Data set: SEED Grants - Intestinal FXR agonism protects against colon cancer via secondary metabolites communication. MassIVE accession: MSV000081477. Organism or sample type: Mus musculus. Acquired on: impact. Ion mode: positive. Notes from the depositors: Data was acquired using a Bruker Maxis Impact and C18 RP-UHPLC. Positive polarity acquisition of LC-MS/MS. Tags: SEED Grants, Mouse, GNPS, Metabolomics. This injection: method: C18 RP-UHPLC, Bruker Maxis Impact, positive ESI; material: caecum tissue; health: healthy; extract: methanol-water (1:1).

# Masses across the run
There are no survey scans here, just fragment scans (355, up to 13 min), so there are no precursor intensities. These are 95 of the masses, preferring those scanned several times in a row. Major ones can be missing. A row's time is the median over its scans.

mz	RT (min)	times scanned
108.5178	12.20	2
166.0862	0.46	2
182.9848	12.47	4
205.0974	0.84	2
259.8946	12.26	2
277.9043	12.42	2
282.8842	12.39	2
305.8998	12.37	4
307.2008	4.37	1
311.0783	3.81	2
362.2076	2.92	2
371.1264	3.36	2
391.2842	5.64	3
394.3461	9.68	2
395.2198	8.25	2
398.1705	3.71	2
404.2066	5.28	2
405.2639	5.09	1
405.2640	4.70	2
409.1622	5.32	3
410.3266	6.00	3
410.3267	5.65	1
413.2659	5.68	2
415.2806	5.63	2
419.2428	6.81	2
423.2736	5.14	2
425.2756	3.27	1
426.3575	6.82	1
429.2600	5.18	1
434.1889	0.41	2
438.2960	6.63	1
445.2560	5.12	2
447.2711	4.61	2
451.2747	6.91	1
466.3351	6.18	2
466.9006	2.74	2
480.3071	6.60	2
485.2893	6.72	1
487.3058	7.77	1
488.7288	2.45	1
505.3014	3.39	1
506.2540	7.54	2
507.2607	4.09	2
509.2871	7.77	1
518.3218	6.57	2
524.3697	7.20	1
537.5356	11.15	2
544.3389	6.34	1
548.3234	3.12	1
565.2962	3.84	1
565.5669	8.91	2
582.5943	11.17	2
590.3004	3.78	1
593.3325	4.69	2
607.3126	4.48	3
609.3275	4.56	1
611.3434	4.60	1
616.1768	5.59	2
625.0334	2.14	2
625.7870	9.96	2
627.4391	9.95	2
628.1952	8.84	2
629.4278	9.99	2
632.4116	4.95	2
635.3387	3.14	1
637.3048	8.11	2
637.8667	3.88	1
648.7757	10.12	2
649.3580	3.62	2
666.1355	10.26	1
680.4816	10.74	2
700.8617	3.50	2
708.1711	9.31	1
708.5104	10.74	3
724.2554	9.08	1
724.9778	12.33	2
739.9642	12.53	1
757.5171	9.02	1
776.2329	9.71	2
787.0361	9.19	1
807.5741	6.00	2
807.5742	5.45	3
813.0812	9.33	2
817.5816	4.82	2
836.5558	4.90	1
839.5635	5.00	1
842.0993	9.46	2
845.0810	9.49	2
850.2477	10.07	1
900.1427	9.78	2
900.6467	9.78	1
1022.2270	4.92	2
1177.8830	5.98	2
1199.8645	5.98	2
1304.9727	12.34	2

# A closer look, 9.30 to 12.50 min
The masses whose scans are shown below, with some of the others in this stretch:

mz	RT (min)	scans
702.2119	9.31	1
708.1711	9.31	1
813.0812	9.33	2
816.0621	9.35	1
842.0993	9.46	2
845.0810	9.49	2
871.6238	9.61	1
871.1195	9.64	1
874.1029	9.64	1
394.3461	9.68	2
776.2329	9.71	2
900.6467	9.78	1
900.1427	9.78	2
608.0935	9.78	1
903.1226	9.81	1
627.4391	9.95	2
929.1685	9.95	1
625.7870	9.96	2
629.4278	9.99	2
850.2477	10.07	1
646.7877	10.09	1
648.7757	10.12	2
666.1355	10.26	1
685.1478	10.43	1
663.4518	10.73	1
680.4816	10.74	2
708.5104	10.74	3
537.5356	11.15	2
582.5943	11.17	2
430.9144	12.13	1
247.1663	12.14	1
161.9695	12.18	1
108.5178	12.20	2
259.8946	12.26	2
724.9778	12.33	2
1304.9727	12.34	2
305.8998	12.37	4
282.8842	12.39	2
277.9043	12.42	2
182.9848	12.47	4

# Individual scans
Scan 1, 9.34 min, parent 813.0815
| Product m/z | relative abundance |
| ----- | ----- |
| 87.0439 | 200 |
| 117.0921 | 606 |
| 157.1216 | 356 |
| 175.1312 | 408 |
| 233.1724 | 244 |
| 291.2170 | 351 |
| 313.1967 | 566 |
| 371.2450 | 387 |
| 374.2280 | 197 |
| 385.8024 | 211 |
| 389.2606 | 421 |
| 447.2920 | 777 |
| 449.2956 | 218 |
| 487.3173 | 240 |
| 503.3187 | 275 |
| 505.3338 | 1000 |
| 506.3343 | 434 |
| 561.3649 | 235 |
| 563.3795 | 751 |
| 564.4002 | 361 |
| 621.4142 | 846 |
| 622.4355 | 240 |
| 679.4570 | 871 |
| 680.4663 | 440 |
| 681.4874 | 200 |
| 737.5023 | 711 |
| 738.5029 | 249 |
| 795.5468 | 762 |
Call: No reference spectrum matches. No confident formula. Small ions: 87.0439 C4H7O2+.

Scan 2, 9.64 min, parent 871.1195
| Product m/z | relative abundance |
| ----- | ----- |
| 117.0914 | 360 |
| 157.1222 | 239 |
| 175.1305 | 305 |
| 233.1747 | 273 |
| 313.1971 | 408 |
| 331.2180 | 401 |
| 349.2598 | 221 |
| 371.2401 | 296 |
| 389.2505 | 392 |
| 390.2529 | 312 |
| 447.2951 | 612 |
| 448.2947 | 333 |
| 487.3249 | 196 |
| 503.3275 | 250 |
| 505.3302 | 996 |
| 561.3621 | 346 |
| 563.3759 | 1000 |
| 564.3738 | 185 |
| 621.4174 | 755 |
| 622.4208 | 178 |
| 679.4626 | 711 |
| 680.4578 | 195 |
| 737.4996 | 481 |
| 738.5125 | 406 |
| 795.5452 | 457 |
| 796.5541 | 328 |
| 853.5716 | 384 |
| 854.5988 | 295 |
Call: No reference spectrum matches. No confident formula. Small ions: 157.1222 C9H17O2+, 117.0914 C6H13O2+.

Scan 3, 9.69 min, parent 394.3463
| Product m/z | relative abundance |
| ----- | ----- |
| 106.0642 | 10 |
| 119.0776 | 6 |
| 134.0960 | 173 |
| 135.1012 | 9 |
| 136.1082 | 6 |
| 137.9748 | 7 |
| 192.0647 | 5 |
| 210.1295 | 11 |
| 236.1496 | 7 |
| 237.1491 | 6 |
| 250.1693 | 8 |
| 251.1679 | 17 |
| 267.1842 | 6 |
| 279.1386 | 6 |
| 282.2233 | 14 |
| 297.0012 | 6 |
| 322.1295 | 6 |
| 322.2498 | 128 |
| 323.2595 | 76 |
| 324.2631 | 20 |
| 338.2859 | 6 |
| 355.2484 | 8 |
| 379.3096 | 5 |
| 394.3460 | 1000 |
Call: Ion C28H44N+, likely [M+H]+ of C28H43N; structure open. Confidence 0.76. Class: Benzene and substituted derivatives. This scan alone may not settle the call.
Peaks:
  106.0642 C7H8N+
  134.0960 C9H12N+
  323.2595 C23H33N+•
  394.3460 precursor

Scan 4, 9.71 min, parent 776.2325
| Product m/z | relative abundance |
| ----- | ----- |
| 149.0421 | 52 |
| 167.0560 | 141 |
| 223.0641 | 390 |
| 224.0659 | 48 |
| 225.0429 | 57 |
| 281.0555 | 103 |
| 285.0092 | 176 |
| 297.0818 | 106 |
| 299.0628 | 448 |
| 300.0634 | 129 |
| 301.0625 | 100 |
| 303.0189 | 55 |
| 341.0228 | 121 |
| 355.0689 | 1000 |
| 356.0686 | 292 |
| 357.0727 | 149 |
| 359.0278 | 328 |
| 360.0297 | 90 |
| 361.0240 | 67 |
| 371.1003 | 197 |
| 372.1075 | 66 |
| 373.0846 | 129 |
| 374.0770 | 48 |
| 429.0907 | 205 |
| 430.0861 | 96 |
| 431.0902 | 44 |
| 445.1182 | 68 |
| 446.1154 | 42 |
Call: Reads as siloxane background ion. Confidence 0.95.

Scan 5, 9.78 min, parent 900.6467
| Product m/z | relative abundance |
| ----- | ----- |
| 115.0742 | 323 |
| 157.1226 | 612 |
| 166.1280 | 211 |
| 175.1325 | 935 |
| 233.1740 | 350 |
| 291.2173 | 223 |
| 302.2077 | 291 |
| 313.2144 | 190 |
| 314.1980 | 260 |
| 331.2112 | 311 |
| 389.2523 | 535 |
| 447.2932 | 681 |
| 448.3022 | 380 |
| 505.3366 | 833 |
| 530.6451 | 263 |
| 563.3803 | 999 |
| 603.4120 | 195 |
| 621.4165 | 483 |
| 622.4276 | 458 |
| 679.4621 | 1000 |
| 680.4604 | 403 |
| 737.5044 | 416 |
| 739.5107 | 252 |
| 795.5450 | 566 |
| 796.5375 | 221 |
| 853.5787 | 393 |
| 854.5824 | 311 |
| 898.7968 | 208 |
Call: Tentative composition C53H91NO8P+.

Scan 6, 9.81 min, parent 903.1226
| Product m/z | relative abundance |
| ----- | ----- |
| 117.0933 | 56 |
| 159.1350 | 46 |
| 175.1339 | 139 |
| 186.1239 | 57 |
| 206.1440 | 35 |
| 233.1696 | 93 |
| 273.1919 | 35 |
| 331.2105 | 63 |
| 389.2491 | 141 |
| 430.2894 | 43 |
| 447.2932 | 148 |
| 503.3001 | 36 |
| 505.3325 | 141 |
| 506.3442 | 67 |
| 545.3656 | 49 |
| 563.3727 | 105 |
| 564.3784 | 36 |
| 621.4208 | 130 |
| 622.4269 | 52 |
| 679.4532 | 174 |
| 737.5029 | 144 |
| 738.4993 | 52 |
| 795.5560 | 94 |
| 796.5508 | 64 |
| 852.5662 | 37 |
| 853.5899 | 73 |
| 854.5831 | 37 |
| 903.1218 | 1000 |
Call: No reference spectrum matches. No confident formula.

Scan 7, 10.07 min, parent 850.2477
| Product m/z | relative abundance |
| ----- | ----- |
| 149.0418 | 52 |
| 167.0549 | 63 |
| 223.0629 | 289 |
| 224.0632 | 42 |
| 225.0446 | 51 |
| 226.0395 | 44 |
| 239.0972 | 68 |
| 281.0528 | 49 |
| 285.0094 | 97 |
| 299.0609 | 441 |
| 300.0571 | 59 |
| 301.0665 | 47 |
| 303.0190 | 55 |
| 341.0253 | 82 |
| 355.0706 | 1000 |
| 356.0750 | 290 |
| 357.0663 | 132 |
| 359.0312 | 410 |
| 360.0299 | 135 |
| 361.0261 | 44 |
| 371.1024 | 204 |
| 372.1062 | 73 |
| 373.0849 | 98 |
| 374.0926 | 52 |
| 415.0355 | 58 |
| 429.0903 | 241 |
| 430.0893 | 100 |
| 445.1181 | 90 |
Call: Reads as siloxane background ion. Confidence 0.95.

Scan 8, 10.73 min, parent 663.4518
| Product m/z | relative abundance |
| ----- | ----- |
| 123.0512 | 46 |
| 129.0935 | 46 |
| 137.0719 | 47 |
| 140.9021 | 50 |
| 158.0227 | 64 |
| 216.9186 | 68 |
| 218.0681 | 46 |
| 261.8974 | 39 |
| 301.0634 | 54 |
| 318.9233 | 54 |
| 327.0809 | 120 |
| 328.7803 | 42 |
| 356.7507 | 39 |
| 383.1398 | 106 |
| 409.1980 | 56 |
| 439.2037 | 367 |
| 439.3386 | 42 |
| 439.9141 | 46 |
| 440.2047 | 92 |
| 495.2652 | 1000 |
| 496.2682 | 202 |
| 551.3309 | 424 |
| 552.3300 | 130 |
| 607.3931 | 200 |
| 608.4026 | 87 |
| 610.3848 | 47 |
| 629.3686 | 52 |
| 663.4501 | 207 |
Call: Likely Tris(2,4-di-tert-butylphenyl)phosphate, CC(C)(C)c1ccc(OP(=O)(Oc2ccc(C(C)(C)C)cc2C(C)(C)C)Oc2ccc(C(C)(C)C)cc2C(C)(C)C)c(C(C)(C)C)c1 (C42H63O4P, [M+H]+). Confidence 0.80. Class: Organic phosphoric acids and derivatives.
Peaks:
  383.1398 C22H24O4P+
  439.2037 C26H32O4P+
  495.2652 C30H40O4P+
  663.4501 precursor
Candidates for C42H63O4P [M+H]+, with the chance of each:
  Tris(2,4-di-tert-butylphenyl)phosphate, CC(C)(C)c1ccc(OP(=O)(Oc2ccc(C(C)(C)C)cc2C(C)(C)C)Oc2ccc(C(C)(C)C)cc2C(C)(C)C)c(C(C)(C)C)c1 (80%)
  other (20%)

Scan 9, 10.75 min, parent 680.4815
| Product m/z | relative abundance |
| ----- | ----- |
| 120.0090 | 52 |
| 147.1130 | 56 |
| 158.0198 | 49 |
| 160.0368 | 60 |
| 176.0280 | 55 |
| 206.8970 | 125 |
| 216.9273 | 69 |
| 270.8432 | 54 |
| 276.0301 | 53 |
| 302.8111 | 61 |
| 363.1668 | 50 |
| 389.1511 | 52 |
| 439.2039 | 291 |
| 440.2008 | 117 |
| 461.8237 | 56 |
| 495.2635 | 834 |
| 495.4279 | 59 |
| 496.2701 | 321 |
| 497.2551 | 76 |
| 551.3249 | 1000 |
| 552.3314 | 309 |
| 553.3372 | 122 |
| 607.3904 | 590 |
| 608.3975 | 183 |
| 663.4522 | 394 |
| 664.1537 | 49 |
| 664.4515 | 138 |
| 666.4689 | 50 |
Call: Tentative composition C42H67NO4P+.

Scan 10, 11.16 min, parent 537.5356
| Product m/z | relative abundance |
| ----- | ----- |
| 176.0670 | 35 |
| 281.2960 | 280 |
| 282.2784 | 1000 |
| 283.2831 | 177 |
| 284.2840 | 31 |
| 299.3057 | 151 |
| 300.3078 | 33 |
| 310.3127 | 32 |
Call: [M+H]+ of C34H68N2O2; a weak lead is N-[2-(hexadecanoylamino)ethyl]hexadecanamide, CCCCCCCCCCCCCCCC(=O)NCCNC(=O)CCCCCCCCCCCCCCC or something close to it. Confidence 0.66. Class: Fatty Acyls.
Peaks:
  281.2960 C18H37N2+
  282.2784 C18H36NO+
  299.3057 C18H39N2O+

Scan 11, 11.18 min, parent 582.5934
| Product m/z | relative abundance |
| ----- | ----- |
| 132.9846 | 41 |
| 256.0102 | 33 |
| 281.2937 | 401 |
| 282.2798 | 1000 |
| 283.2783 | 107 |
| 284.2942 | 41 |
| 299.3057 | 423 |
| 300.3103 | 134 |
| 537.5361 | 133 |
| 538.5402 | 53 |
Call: [M+NH4]+ of C36H72N2O2; a weak lead is N-[2-(hexadecanoylamino)ethyl]octadecanamide, CCCCCCCCCCCCCCCCCC(=O)NCCNC(=O)CCCCCCCCCCCCCCC or something close to it. Confidence 0.70.
Peaks:
  282.2798 C18H36NO+
  284.2942 C18H38NO+
  299.3057 C18H39N2O+
  537.5361 C34H69N2O2+

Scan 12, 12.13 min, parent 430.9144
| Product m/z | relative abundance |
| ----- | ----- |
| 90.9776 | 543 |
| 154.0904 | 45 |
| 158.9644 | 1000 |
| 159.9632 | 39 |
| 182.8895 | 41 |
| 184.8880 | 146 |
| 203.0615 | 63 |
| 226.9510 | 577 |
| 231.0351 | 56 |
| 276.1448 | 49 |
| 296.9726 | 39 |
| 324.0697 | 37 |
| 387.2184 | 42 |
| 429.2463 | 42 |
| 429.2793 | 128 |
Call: Reads as salt cluster ion. Confidence 0.84.

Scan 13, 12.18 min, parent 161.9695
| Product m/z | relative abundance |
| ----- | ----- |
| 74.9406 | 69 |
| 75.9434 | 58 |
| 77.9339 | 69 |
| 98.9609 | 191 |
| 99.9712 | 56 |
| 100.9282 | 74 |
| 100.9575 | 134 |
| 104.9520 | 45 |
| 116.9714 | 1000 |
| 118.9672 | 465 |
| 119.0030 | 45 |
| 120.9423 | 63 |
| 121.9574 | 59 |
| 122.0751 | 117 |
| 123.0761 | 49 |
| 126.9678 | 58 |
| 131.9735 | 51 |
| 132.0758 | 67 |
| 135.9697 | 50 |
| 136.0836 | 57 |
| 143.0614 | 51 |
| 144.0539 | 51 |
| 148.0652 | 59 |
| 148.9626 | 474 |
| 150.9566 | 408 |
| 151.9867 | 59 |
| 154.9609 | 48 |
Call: Reads as inorganic or metal-containing ion. Confidence 0.80.

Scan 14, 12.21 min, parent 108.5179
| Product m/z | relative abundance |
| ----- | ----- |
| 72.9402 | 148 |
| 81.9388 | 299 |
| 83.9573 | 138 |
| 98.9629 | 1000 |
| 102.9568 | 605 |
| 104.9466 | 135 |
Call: Reads as inorganic or metal-containing ion. Confidence 0.80.

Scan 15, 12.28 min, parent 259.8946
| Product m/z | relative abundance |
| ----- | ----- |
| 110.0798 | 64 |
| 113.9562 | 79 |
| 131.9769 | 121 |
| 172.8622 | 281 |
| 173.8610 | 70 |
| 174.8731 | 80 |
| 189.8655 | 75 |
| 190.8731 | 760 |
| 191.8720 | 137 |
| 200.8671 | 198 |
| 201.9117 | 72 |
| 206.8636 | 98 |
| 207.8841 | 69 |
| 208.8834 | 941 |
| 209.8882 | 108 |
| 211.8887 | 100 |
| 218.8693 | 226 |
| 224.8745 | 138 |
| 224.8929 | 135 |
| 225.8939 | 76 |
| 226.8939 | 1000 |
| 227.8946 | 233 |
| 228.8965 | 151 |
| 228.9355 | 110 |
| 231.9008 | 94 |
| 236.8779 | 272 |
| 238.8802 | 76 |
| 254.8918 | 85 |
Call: Reads as inorganic or metal-containing ion. Confidence 0.80.

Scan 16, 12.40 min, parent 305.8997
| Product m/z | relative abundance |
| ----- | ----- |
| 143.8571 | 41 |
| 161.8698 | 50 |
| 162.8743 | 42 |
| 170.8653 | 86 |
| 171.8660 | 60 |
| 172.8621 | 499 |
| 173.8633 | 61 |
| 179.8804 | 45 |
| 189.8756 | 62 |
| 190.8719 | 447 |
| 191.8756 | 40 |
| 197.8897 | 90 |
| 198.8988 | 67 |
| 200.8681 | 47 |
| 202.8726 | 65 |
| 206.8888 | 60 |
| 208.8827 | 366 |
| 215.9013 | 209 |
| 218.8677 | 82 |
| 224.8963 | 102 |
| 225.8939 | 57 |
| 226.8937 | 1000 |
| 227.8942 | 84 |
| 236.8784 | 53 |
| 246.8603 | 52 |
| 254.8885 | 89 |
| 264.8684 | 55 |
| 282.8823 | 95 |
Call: Reads as inorganic or metal-containing ion. Confidence 0.80.

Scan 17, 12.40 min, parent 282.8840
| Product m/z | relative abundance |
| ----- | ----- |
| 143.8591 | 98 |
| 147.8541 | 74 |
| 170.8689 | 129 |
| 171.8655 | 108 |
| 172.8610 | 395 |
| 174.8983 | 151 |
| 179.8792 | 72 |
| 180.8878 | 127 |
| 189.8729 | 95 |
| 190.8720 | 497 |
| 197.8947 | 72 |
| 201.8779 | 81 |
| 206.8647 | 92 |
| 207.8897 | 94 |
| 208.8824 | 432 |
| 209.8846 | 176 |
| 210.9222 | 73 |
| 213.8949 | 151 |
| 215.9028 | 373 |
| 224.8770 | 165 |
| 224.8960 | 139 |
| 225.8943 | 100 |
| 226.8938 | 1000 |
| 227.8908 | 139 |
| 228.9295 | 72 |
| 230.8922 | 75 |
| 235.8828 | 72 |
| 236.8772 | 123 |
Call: Reads as inorganic or metal-containing ion. Confidence 0.80.

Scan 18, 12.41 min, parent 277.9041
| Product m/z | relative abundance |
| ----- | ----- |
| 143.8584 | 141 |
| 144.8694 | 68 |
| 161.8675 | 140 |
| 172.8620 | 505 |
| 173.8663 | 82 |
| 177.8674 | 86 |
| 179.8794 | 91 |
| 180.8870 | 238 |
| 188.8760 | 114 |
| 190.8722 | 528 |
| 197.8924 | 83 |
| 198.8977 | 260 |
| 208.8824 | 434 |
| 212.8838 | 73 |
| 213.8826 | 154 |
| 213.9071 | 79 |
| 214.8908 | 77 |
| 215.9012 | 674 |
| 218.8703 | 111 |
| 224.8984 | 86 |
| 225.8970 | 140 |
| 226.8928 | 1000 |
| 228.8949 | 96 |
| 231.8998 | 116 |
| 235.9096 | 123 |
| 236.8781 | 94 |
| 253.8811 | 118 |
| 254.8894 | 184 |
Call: Reads as inorganic or metal-containing ion. Confidence 0.80.

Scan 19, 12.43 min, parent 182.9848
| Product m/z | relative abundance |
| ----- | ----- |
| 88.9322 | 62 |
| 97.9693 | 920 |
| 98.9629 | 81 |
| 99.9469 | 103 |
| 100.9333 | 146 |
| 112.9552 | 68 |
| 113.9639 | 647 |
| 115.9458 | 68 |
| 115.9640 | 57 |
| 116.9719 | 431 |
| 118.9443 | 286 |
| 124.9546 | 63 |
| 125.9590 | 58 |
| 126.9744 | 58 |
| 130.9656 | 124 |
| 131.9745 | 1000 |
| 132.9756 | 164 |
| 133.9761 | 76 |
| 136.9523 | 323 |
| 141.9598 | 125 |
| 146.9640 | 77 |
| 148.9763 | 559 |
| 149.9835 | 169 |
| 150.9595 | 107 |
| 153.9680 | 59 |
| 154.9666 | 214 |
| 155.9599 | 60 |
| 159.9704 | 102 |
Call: Reads as inorganic or metal-containing ion. Confidence 0.80.

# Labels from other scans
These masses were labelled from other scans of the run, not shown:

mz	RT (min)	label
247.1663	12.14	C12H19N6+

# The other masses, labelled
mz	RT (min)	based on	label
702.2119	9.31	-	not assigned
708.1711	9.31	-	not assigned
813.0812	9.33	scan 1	not assigned
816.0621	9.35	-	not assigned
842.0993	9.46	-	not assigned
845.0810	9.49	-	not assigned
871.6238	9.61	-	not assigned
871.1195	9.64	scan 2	not assigned
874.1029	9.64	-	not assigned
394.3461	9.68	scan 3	probably C28H43N [M+H]+
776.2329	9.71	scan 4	probably a siloxane background ion
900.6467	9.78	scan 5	tentatively C53H91NO8P+
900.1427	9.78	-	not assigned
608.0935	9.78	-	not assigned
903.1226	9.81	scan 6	not assigned
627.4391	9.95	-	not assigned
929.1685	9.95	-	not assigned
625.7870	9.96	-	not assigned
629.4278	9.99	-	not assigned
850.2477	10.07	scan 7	probably a siloxane background ion
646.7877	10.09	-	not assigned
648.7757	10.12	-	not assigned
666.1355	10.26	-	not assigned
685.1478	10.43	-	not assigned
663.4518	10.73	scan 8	likely Tris(2,4-di-tert-butylphenyl)phosphate, C42H63O4P [M+H]+, usually a lab contaminant
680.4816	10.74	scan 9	tentatively C42H67NO4P+
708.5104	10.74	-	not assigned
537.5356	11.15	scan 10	tentatively N-[2-(hexadecanoylamino)ethyl]hexadecanamide or an isomer, C34H68N2O2 [M+H]+, usually a lab contaminant
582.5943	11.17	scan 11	tentatively N-[2-(hexadecanoylamino)ethyl]octadecanamide or an isomer, C36H72N2O2 [M+NH4]+, usually a lab contaminant
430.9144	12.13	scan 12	probably a salt cluster ion
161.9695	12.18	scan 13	probably an inorganic or metal-containing ion
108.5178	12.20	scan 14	probably an inorganic or metal-containing ion
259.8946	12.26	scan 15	probably an inorganic or metal-containing ion
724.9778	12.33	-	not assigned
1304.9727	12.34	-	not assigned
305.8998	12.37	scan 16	probably an inorganic or metal-containing ion
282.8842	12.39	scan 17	probably an inorganic or metal-containing ion
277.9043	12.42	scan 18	probably an inorganic or metal-containing ion
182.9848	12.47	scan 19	probably an inorganic or metal-containing ion